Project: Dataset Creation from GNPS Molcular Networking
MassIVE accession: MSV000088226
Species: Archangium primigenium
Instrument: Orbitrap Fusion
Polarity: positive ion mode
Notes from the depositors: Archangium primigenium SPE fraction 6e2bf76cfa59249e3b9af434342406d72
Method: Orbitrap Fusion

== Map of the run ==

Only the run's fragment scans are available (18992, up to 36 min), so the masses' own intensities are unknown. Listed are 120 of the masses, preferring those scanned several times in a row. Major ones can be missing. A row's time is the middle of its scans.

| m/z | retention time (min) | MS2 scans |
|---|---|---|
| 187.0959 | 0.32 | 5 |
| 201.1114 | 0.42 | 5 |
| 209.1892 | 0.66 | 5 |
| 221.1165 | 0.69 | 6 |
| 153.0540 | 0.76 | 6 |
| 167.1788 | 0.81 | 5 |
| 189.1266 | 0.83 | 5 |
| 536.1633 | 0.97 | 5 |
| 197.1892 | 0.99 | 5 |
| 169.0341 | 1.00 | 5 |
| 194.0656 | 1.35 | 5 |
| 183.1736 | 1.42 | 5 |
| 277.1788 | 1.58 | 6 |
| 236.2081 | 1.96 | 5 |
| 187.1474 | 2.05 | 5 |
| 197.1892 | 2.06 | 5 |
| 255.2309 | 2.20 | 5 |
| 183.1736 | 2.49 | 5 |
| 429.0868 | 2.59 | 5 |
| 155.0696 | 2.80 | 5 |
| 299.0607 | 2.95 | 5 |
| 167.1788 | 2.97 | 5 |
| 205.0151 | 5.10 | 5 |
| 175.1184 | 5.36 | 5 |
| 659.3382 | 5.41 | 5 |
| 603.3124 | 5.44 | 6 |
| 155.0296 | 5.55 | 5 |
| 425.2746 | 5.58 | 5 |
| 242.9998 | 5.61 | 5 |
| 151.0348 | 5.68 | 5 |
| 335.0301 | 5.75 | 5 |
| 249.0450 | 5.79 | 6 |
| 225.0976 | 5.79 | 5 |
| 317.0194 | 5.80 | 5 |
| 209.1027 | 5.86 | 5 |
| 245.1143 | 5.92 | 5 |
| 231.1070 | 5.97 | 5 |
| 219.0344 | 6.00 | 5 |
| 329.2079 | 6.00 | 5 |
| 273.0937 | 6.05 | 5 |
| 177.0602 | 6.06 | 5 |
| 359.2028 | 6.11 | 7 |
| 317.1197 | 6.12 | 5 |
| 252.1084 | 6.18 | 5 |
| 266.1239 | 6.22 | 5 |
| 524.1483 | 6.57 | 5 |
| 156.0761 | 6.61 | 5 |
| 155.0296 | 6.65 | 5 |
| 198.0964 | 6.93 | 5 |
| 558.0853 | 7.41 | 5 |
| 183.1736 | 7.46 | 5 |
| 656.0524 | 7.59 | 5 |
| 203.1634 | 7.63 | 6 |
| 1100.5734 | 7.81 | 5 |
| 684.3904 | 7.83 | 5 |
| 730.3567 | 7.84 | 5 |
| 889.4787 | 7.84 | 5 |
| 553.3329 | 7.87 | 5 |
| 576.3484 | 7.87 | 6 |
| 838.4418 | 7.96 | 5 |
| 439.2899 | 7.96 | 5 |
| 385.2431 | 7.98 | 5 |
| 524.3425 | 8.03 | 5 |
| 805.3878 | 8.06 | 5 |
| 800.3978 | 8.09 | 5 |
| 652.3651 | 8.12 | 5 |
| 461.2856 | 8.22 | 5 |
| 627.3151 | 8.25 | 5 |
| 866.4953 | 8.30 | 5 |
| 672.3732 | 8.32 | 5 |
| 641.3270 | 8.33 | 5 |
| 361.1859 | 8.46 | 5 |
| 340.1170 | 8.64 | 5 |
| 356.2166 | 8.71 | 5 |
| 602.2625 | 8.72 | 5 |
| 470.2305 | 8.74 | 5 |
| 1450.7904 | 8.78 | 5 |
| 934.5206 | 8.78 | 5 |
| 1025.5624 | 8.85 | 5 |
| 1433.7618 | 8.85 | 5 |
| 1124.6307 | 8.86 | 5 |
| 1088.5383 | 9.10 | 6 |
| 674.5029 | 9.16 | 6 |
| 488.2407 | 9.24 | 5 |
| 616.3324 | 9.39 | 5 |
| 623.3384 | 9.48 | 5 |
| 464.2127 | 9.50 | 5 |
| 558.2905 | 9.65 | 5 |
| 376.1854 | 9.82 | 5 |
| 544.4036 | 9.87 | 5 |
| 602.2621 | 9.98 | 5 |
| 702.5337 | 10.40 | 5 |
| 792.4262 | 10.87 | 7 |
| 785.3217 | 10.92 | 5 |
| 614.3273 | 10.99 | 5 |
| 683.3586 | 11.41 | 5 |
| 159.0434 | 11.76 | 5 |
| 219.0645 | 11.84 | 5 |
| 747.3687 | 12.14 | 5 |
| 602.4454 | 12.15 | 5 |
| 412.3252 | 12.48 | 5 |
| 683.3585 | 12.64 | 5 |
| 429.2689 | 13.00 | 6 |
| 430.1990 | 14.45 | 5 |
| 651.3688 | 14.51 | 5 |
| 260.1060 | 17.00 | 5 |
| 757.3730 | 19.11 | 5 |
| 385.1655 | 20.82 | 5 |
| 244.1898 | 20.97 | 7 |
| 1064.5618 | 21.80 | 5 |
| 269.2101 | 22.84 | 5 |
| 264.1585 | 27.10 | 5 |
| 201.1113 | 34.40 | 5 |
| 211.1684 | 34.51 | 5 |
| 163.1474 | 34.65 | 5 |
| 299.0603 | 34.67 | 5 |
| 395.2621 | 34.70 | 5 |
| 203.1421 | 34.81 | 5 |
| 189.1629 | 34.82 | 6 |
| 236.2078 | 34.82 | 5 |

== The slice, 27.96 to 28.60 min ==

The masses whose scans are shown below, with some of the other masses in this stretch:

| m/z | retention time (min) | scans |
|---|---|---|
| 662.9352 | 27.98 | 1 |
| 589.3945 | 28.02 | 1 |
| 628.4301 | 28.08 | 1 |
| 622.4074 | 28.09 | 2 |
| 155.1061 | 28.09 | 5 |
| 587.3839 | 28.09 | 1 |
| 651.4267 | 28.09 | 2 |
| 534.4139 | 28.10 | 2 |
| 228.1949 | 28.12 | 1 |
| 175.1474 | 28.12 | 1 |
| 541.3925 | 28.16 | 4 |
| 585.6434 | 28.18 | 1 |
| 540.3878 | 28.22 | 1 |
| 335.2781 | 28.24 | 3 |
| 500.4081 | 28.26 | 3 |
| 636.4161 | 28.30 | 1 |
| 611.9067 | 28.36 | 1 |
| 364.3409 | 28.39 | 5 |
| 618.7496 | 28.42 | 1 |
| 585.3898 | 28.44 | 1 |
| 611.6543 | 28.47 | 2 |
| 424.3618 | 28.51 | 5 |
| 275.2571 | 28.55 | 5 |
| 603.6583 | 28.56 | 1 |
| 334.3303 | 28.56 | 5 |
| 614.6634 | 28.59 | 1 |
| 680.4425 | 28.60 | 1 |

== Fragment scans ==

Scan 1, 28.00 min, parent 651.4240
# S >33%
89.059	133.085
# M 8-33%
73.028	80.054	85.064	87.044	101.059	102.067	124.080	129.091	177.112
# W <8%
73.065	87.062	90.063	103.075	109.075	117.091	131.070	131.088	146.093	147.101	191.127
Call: By mass alone: 147.101 C7H15O3+, 133.085 C6H13O3+, 129.091 C7H13O2+, 103.075 C5H11O2+, 101.059 C5H9O2+, 89.059 C4H9O2+, 87.044 C4H7O2+, 85.064 C5H9O+, 73.065 C4H9O+, 73.028 C3H5O2+. Commonly read as 133.085 (polyethylene glycol unit), 89.059 (polyethylene glycol unit), though other structures fit. Candidate ion formulas, none certain: C35H64NaO7S+ 0.20.

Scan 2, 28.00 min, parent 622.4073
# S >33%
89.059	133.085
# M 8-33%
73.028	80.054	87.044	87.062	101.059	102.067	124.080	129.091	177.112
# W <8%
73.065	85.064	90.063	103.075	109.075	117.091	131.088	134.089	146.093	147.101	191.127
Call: By mass alone: 147.101 C7H15O3+, 133.085 C6H13O3+, 129.091 C7H13O2+, 103.075 C5H11O2+, 101.059 C5H9O2+, 89.059 C4H9O2+, 87.044 C4H7O2+, 85.064 C5H9O+, 73.065 C4H9O+, 73.028 C3H5O2+. Commonly read as 133.085 (polyethylene glycol unit), 89.059 (polyethylene glycol unit), though other structures fit.

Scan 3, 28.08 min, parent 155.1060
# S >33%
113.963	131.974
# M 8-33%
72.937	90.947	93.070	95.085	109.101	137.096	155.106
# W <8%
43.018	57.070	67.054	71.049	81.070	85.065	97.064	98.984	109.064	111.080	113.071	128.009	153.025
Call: Likely formula C9H14O2 ([M+H]+, ion C9H15O2+). Some main peaks are unassigned, so the spectrum may be mixed.

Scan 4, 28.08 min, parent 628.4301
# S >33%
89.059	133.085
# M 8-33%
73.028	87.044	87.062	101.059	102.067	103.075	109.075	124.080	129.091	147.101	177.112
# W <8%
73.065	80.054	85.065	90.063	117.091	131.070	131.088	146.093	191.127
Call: By mass alone: 147.101 C7H15O3+, 133.085 C6H13O3+, 129.091 C7H13O2+, 117.091 C6H13O2+, 103.075 C5H11O2+, 101.059 C5H9O2+, 89.059 C4H9O2+, 87.044 C4H7O2+, 85.065 C5H9O+, 73.065 C4H9O+, 73.028 C3H5O2+. Commonly read as 133.085 (polyethylene glycol unit), 89.059 (polyethylene glycol unit), though other structures fit.

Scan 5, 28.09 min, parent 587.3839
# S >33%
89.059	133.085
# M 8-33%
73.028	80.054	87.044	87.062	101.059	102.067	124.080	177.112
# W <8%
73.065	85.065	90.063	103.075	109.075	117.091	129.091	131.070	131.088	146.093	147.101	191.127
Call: By mass alone: 147.101 C7H15O3+, 133.085 C6H13O3+, 131.070 C6H11O3+, 129.091 C7H13O2+, 117.091 C6H13O2+, 103.075 C5H11O2+, 101.059 C5H9O2+, 89.059 C4H9O2+, 87.044 C4H7O2+, 85.065 C5H9O+, 73.065 C4H9O+, 73.028 C3H5O2+. Commonly read as 133.085 (polyethylene glycol unit), 89.059 (polyethylene glycol unit), though other structures fit.

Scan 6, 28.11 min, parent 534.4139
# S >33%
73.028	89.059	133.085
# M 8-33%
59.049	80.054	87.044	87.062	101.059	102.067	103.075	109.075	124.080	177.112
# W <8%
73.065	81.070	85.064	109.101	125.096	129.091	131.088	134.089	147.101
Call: Tentative composition C32H56NO5+.
Peak assignments: 59.049 C3H7O+; 73.028 C3H5O2+; 73.065 C4H9O+; 81.070 C6H9+; 85.064 C5H9O+; 87.044 C4H7O2+; 101.059 C5H9O2+; 103.075 C5H11O2+; 109.101 C8H13+; 125.096 C8H13O+; 129.091 C7H13O2+; 147.101 C7H15O3+

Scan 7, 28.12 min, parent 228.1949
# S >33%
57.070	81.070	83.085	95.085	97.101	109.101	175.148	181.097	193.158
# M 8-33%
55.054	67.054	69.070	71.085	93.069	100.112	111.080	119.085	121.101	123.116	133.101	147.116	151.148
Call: The ion is C13H26NO2+.
Peak assignments: 55.054 C4H7+; 57.070 C4H9+; 67.054 C5H7+; 69.070 C5H9+; 71.085 C5H11+; 81.070 C6H9+; 83.085 C6H11+; 93.069 C7H9+; 95.085 C7H11+; 97.101 C7H13+; 100.112 C6H14N+; 109.101 C8H13+; 111.080 C7H11O+; 119.085 C9H11+; 121.101 C9H13+; 123.116 C9H15+; 133.101 C10H13+; 147.116 C11H15+; 151.148 C11H19+; 175.148 C13H19+; 193.158 C13H21O+

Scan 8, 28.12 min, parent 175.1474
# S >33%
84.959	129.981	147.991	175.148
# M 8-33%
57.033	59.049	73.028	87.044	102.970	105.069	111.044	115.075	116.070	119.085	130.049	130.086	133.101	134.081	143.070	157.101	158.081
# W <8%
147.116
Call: The ion is C13H19+. This ion alone may not settle the call. Some main peaks are unassigned, so the spectrum may be mixed.

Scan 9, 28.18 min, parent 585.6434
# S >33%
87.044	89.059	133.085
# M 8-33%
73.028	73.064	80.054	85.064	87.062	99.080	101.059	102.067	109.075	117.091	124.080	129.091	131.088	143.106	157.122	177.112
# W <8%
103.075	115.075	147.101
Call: By mass alone: 157.122 C9H17O2+, 147.101 C7H15O3+, 143.106 C8H15O2+, 133.085 C6H13O3+, 129.091 C7H13O2+, 117.091 C6H13O2+, 115.075 C6H11O2+, 103.075 C5H11O2+, 101.059 C5H9O2+, 99.080 C6H11O+, 89.059 C4H9O2+, 87.044 C4H7O2+, 85.064 C5H9O+, 73.064 C4H9O+, 73.028 C3H5O2+. Commonly read as 133.085 (polyethylene glycol unit), 89.059 (polyethylene glycol unit), though other structures fit.

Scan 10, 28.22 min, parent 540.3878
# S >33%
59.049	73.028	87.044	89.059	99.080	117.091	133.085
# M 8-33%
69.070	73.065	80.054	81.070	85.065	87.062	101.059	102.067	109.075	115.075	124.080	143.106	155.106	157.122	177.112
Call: Candidate ion formulas, none certain: C30H54NO7+ 0.74. Under C30H54NO7+: assigned product ions: 157.122 C9H17O2+, 155.106 C9H15O2+, 143.106 C8H15O2+, 117.091 C6H13O2+, 115.075 C6H11O2+, 101.059 C5H9O2+, 99.080 C6H11O+, 87.044 C4H7O2+, 85.065 C5H9O+, 81.070 C6H9+, 73.065 C4H9O+, 73.028 C3H5O2+, 69.070 C5H9+, 59.049 C3H7O+.

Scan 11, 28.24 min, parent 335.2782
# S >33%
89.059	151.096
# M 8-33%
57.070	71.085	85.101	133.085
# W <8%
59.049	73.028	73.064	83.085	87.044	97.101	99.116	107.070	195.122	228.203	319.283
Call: [M+H]+ of C18H38O5; a weak lead is 2-[2-[2-(2-decoxyethoxy)ethoxy]ethoxy]ethanol, CCCCCCCCCCOCCOCCOCCOCCO or something close to it. Class: Organooxygen compounds.
Peak assignments: 57.070 C4H9+; 59.049 C3H7O+; 71.085 C5H11+; 85.101 C6H13+; 87.044 C4H7O2+; 107.070 C4H11O3+; 151.096 C6H15O4+; 195.122 C8H19O5+

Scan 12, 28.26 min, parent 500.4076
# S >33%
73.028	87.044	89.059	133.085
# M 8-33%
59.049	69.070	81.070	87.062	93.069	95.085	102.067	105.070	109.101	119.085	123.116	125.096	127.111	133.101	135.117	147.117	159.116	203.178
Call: Likely formula C32H50O3 ([M+NH4]+, ion C32H54NO3+).
Peak assignments: 59.049 C3H7O+; 69.070 C5H9+; 73.028 C3H5O2+; 81.070 C6H9+; 87.044 C4H7O2+; 93.069 C7H9+; 95.085 C7H11+; 105.070 C8H9+; 109.101 C8H13+; 119.085 C9H11+; 123.116 C9H15+; 125.096 C8H13O+; 127.111 C8H15O+; 133.101 C10H13+; 135.117 C10H15+; 147.117 C11H15+; 159.116 C12H15+; 203.178 C15H23+

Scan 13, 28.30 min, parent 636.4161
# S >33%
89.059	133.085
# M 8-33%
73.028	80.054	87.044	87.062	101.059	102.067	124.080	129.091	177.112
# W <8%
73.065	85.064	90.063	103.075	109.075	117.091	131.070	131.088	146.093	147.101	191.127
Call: Tentative composition C28H62NO14+. This spectrum alone may not be enough to confirm it.
Peak assignments: 73.028 C3H5O2+; 73.065 C4H9O+; 85.064 C5H9O+; 87.044 C4H7O2+; 89.059 C4H9O2+; 101.059 C5H9O2+; 103.075 C5H11O2+; 117.091 C6H13O2+; 129.091 C7H13O2+; 131.070 C6H11O3+; 133.085 C6H13O3+; 147.101 C7H15O3+; 177.112 C8H17O4+; 191.127 C9H19O4+
Possible structures for C28H58O14 [M+NH4]+ (probability): COCCOCCOCCOCCOCCOCCOCCOCCOCCOCCOCCOCCOCCOC: 0.26; not listed: 0.74

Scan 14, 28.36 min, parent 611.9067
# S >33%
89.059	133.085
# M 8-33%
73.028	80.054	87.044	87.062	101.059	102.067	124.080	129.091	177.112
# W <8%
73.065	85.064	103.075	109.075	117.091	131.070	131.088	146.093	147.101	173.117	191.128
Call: By mass alone: 147.101 C7H15O3+, 133.085 C6H13O3+, 129.091 C7H13O2+, 103.075 C5H11O2+, 101.059 C5H9O2+, 89.059 C4H9O2+, 87.044 C4H7O2+, 85.064 C5H9O+, 73.065 C4H9O+, 73.028 C3H5O2+. Commonly read as 133.085 (polyethylene glycol unit), 89.059 (polyethylene glycol unit), though other structures fit.

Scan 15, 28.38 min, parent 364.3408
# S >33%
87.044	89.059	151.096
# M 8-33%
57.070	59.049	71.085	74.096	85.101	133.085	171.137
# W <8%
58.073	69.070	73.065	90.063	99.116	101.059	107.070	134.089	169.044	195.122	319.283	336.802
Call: Tentative composition C20H46NO4+.
Peak assignments: 57.070 C4H9+; 59.049 C3H7O+; 71.085 C5H11+; 85.101 C6H13+; 87.044 C4H7O2+; 101.059 C5H9O2+; 107.070 C4H11O3+; 151.096 C6H15O4+; 171.137 C10H19O2+; 319.283 C18H39O4+

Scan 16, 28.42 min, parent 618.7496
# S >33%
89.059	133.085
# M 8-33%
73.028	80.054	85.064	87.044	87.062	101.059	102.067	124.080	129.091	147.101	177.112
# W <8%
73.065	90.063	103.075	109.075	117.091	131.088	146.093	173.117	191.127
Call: By mass alone: 173.117 C9H17O3+, 147.101 C7H15O3+, 133.085 C6H13O3+, 129.091 C7H13O2+, 103.075 C5H11O2+, 101.059 C5H9O2+, 89.059 C4H9O2+, 87.044 C4H7O2+, 85.064 C5H9O+, 73.065 C4H9O+, 73.028 C3H5O2+. Commonly read as 133.085 (polyethylene glycol unit), 89.059 (polyethylene glycol unit), though other structures fit.

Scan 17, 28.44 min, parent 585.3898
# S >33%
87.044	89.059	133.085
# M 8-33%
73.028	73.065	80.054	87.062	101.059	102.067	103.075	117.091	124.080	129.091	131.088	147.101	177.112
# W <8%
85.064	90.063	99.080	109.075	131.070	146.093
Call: By mass alone: 147.101 C7H15O3+, 133.085 C6H13O3+, 129.091 C7H13O2+, 117.091 C6H13O2+, 103.075 C5H11O2+, 101.059 C5H9O2+, 99.080 C6H11O+, 89.059 C4H9O2+, 87.044 C4H7O2+, 85.064 C5H9O+, 73.065 C4H9O+, 73.028 C3H5O2+. Commonly read as 133.085 (polyethylene glycol unit), 89.059 (polyethylene glycol unit), though other structures fit.

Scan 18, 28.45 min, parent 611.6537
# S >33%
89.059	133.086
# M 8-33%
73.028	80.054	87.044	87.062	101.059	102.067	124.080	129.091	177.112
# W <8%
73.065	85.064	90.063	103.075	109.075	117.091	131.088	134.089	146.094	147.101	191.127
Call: By mass alone: 147.101 C7H15O3+, 133.086 C6H13O3+, 129.091 C7H13O2+, 117.091 C6H13O2+, 103.075 C5H11O2+, 101.059 C5H9O2+, 89.059 C4H9O2+, 87.044 C4H7O2+, 85.064 C5H9O+, 73.065 C4H9O+, 73.028 C3H5O2+. Commonly read as 133.086 (polyethylene glycol unit), 89.059 (polyethylene glycol unit), though other structures fit.

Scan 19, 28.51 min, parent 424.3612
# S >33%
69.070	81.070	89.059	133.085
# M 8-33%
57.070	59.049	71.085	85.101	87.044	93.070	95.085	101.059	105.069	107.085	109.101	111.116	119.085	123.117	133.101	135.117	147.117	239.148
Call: Likely Laureth-5, CCCCCCCCCCCCOCCOCCOCCOCCOCCO or a close isomer (C22H46O6, [M+NH4]+).
Peak assignments: 57.070 C4H9+; 59.049 C3H7O+; 69.070 C5H9+; 71.085 C5H11+; 81.070 C6H9+; 85.101 C6H13+; 87.044 C4H7O2+; 93.070 C7H9+; 95.085 C7H11+; 101.059 C5H9O2+; 105.069 C8H9+; 107.085 C8H11+; 109.101 C8H13+; 111.116 C8H15+; 119.085 C9H11+; 123.117 C9H15+; 133.101 C10H13+; 135.117 C10H15+; 147.117 C11H15+; 239.148 C10H23O6+
Possible structures for C22H46O6 [M+NH4]+ (probability): Laureth-5, CCCCCCCCCCCCOCCOCCOCCOCCOCCO: 0.26; CCCCCCC(C)CCCCOCCOCCOCCOCCOCCO: 0.03; CCCCCCCCC(C)CCOCCOCCOCCOCCOCCO: 0.03; not listed: 0.68

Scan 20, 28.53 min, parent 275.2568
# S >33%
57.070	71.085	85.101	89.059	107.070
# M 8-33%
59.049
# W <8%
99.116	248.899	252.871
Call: Likely 2-(2-dodecoxyethoxy)ethanol, CCCCCCCCCCCCOCCOCCO or a close isomer (C16H34O3, [M+H]+).
Peak assignments: 57.070 C4H9+; 59.049 C3H7O+; 71.085 C5H11+; 85.101 C6H13+; 107.070 C4H11O3+

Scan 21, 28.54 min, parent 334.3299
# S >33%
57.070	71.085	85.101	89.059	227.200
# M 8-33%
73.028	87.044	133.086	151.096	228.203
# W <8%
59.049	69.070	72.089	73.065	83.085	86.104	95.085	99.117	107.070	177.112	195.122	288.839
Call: Likely formula C19H40O3 ([M+NH4]+, ion C19H44NO3+).
Peak assignments: 57.070 C4H9+; 59.049 C3H7O+; 71.085 C5H11+; 73.028 C3H5O2+; 85.101 C6H13+; 87.044 C4H7O2+; 107.070 C4H11O3+
Possible structures for C19H40O3 [M+NH4]+ (probability): 2-(2-pentadecoxyethoxy)ethanol, CCCCCCCCCCCCCCCOCCOCCO: 0.46; not listed: 0.54

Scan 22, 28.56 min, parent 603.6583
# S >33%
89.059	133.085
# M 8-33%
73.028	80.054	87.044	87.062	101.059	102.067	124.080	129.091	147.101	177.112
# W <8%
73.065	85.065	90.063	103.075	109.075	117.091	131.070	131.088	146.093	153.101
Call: By mass alone: 147.101 C7H15O3+, 133.085 C6H13O3+, 129.091 C7H13O2+, 103.075 C5H11O2+, 101.059 C5H9O2+, 89.059 C4H9O2+, 87.044 C4H7O2+, 85.065 C5H9O+, 73.065 C4H9O+, 73.028 C3H5O2+. Commonly read as 133.085 (polyethylene glycol unit), 89.059 (polyethylene glycol unit), though other structures fit.

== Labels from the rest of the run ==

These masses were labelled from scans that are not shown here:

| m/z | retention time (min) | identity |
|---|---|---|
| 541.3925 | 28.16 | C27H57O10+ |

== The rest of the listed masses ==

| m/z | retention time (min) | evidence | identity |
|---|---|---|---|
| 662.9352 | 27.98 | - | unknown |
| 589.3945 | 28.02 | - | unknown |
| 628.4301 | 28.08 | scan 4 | unknown |
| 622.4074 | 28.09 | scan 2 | unknown |
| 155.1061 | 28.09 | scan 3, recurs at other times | probably C9H14O2 [M+H]+ (the spectrum may be mixed) (perhaps background, or a peak's tail) |
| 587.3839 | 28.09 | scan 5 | unknown |
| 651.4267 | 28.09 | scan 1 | unknown |
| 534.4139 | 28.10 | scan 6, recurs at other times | tentatively C32H56NO5+ (perhaps background, or a peak's tail) |
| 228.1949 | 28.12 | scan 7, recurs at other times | C13H26NO2+ (perhaps background, or a peak's tail) |
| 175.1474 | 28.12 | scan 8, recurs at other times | probably C13H19+ (the spectrum may be mixed) (perhaps background, or a peak's tail) |
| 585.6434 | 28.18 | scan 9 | unknown |
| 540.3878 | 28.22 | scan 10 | unknown |
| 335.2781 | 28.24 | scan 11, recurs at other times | tentatively 2-[2-[2-(2-decoxyethoxy)ethoxy]ethoxy]ethanol or an isomer, C18H38O5 [M+H]+, usually a lab contaminant (perhaps background, or a peak's tail) |
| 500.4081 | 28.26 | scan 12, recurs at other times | probably C32H50O3 [M+NH4]+ (perhaps background, or a peak's tail) |
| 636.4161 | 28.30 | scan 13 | tentatively C28H62NO14+ |
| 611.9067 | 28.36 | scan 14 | unknown |
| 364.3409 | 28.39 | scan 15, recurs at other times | tentatively C20H46NO4+ (perhaps background, or a peak's tail) |
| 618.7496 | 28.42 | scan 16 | unknown |
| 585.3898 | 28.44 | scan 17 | unknown |
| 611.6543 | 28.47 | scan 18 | unknown |
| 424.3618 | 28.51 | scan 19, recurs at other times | likely Laureth-5 or an isomer, C22H46O6 [M+NH4]+, usually a lab contaminant (perhaps background, or a peak's tail) |
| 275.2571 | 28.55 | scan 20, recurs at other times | likely 2-(2-dodecoxyethoxy)ethanol or an isomer, C16H34O3 [M+H]+, usually a lab contaminant (perhaps background, or a peak's tail) |
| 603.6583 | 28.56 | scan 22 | unknown |
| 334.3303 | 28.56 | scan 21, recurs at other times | probably C19H40O3 [M+NH4]+ (perhaps background, or a peak's tail) |
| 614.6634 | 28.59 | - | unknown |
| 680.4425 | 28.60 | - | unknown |